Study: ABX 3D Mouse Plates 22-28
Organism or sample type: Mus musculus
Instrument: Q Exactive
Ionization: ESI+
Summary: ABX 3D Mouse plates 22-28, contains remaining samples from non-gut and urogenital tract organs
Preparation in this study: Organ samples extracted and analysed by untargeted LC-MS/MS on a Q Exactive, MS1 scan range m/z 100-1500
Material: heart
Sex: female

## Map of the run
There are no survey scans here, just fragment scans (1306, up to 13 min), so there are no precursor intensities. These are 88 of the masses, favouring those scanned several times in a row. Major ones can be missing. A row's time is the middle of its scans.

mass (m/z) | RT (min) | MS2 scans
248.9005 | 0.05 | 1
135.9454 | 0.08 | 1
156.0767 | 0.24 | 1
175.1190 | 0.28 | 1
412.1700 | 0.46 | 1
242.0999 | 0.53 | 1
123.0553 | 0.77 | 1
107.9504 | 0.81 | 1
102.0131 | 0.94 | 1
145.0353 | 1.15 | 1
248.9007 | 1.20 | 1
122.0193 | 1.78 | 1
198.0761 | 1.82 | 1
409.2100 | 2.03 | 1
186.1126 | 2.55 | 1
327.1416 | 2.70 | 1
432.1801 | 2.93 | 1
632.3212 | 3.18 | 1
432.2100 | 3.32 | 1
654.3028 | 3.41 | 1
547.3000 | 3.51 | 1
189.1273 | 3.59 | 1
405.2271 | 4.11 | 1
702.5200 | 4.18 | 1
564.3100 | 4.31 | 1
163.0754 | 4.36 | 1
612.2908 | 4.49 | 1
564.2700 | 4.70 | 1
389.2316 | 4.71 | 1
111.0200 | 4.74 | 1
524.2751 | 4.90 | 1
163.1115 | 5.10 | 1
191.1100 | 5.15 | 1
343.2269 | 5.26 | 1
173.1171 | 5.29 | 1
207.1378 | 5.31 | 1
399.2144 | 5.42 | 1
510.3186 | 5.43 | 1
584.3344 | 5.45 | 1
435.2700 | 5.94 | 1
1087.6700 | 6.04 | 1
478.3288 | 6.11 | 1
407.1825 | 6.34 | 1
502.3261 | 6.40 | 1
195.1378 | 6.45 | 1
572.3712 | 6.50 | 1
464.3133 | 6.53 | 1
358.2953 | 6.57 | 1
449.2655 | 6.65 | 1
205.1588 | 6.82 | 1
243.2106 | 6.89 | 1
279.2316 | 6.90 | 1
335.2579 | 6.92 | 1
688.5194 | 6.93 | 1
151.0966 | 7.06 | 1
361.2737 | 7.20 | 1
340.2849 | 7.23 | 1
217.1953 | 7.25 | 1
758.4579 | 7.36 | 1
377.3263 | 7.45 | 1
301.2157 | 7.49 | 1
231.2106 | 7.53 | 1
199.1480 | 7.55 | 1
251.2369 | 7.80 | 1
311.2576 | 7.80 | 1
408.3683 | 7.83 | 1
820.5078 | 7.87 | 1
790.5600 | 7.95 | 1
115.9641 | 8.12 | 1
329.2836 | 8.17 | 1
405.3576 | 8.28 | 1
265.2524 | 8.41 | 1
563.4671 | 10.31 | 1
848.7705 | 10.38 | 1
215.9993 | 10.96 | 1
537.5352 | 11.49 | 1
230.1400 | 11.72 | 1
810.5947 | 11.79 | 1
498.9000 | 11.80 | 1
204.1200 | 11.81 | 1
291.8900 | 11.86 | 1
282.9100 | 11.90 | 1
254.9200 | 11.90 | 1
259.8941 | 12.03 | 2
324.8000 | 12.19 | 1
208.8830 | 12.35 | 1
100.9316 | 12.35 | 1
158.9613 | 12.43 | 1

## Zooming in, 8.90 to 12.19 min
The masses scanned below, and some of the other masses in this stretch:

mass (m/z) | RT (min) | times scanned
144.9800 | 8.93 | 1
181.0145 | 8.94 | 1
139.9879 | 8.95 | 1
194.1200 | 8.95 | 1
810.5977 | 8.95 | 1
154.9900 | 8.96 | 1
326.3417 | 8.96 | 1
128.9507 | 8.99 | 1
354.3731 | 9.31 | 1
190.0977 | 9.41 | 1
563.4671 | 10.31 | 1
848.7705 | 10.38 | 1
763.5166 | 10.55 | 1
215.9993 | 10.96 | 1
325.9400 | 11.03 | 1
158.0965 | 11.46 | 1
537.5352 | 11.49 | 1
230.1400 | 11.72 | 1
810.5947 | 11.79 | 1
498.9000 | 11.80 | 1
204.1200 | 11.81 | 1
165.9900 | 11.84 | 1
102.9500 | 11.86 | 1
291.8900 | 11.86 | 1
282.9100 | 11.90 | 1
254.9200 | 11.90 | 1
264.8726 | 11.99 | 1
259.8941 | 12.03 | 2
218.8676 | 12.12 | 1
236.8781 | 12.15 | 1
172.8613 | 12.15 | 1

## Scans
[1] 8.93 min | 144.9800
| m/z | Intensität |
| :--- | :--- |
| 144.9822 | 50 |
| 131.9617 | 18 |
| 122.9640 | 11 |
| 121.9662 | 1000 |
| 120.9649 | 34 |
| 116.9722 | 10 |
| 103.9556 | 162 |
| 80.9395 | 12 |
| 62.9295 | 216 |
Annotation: Likely inorganic or metal-containing ion. A better scan would help confirm this. Confidence 0.78.

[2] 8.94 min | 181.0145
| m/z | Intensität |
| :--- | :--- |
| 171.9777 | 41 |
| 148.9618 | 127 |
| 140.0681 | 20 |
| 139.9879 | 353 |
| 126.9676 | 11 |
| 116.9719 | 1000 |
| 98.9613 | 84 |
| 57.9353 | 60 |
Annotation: Likely inorganic or metal-containing ion. Confidence 0.80.

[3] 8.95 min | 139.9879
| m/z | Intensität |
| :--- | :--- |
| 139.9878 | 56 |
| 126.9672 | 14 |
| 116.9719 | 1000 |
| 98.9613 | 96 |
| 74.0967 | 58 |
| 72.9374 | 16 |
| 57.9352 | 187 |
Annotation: Likely inorganic or metal-containing ion. A better scan would help confirm this. Confidence 0.78.

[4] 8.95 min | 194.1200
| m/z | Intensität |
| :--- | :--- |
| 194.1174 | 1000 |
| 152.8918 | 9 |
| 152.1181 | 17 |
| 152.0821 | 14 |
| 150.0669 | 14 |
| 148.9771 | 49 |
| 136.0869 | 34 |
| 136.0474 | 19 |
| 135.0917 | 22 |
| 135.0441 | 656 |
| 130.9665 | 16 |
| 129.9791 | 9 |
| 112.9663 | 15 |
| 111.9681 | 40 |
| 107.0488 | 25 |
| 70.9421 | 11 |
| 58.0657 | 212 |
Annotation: Likely formula C11H15NO2 ([M+H]+, ion C11H16NO2+). Confidence 0.87.
Assigned peaks: m/z 58.0657 C3H8N+; m/z 135.0441 C8H7O2+ loss of C3H9N; m/z 194.1174 C11H16NO2+ (precursor)
Structure candidates for C11H15NO2 [M+H]+, most likely first: Butyl 4-aminobenzoate, CCCCOC(=O)c1ccc(N)cc1 (35%); pentyl pyridine-4-carboxylate, CCCCCOC(=O)c1ccncc1 (4%); not listed (61%)

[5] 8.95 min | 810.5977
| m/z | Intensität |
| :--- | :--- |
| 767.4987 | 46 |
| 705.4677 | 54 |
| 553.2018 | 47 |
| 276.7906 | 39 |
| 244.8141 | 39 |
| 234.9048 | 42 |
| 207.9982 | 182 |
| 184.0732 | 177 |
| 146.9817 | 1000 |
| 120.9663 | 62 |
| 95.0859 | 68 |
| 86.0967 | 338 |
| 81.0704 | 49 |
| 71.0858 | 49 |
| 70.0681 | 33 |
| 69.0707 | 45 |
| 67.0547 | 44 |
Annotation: Best ion formula, uncertain: C46H85NO8P+. A better scan would help confirm this. Some main peaks are unassigned, so the spectrum may be mixed.

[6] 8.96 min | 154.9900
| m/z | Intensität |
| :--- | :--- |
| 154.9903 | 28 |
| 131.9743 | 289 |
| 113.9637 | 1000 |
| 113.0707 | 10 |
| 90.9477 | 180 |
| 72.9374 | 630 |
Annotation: Likely inorganic or metal-containing ion. Confidence 0.80.

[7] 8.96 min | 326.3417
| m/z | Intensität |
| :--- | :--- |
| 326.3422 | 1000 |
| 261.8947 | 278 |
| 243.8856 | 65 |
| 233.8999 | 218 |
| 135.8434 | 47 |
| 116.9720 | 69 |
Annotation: Composition C21H44NO+; not identified further. A better scan would help confirm this.

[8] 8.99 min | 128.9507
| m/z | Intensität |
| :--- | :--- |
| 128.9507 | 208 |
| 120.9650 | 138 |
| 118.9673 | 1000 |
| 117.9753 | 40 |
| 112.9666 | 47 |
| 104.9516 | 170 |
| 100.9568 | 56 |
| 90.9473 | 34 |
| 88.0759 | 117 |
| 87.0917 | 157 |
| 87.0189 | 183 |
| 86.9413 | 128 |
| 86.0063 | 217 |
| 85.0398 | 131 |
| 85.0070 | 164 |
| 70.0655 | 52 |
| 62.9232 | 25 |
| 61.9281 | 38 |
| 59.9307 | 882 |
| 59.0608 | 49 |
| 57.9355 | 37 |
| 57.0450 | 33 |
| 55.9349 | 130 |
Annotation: Likely inorganic or metal-containing ion. Confidence 0.80.

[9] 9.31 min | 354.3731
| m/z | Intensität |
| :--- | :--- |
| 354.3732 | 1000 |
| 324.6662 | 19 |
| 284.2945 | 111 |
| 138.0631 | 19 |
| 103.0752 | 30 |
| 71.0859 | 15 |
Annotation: Composition C23H48NO+; not identified further. Confidence 0.97.
Assigned peaks: m/z 71.0859 C5H11+; m/z 284.2945 C18H38NO+ loss of C5H10; m/z 354.3732 C23H48NO+ (precursor)
Structure candidates for C23H47NO [M+H]+, most likely first: N-pentan-3-yloctadecanamide, CCCCCCCCCCCCCCCCCC(=O)NC(CC)CC (15%); N-(3-methylbutyl)octadecanamide, CCCCCCCCCCCCCCCCCC(=O)NCCC(C)C (6%); N-(3-methylbutan-2-yl)octadecanamide, CCCCCCCCCCCCCCCCCC(=O)NC(C)C(C)C (4%); 16-methyl-N-pentan-3-ylheptadecanamide, CCC(CC)NC(=O)CCCCCCCCCCCCCCC(C)C (4%); not listed (71%)

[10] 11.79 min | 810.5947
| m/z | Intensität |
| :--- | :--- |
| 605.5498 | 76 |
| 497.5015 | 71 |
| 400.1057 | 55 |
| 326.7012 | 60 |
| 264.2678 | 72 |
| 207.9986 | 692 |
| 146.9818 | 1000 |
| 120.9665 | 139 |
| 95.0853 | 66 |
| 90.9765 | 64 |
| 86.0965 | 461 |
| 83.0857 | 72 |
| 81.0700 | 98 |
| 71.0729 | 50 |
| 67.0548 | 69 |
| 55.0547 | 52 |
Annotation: Low-mass fragments fit 95.0853 C7H11+, 86.0965 C5H12N+, 83.0857 C6H11+, 81.0700 C6H9+, 67.0548 C5H7+, 55.0547 C4H7+. Often a marker: 86.0965 (leucine or isoleucine immonium); isomers are possible.

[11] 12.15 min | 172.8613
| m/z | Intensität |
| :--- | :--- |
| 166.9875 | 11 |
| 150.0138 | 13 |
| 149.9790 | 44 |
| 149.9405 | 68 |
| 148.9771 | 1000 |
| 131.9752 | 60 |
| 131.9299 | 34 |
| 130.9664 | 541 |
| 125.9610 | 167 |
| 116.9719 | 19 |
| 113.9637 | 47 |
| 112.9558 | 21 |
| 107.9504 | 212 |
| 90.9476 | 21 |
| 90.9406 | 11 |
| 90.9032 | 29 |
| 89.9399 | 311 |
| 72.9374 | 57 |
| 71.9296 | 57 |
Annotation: Likely inorganic or metal-containing ion. Confidence 0.80.

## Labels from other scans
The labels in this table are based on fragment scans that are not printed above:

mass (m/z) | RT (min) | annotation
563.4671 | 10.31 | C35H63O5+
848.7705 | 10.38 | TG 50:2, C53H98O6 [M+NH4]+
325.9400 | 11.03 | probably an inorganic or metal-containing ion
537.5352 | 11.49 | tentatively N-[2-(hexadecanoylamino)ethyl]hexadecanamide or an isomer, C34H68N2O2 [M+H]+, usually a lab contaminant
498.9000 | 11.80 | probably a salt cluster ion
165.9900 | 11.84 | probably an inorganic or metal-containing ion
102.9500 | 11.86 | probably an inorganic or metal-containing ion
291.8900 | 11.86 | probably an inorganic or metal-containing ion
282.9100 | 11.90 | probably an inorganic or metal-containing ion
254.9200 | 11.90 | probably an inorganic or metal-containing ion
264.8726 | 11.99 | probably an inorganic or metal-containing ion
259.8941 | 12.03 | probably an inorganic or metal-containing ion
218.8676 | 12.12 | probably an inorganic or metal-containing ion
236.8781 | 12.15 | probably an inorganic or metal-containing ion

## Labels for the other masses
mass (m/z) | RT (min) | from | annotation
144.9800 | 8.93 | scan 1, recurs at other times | probably an inorganic or metal-containing ion (perhaps background, or a peak's tail)
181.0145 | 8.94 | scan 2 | probably an inorganic or metal-containing ion
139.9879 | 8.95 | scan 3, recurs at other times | probably an inorganic or metal-containing ion (perhaps background, or a peak's tail)
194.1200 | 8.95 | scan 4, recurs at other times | probably C11H15NO2 [M+H]+ (perhaps background, or a peak's tail)
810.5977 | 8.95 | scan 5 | tentatively C46H85NO8P+ (the spectrum may be mixed)
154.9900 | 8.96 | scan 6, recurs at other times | probably an inorganic or metal-containing ion (perhaps background, or a peak's tail)
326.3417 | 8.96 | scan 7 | probably C21H44NO+
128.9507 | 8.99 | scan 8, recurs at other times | probably an inorganic or metal-containing ion (perhaps background, or a peak's tail)
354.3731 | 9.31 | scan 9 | C23H48NO+
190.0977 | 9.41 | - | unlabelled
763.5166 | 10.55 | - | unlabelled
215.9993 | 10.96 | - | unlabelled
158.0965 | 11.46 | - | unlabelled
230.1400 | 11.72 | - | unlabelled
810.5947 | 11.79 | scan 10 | unlabelled
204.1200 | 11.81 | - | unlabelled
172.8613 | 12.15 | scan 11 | probably an inorganic or metal-containing ion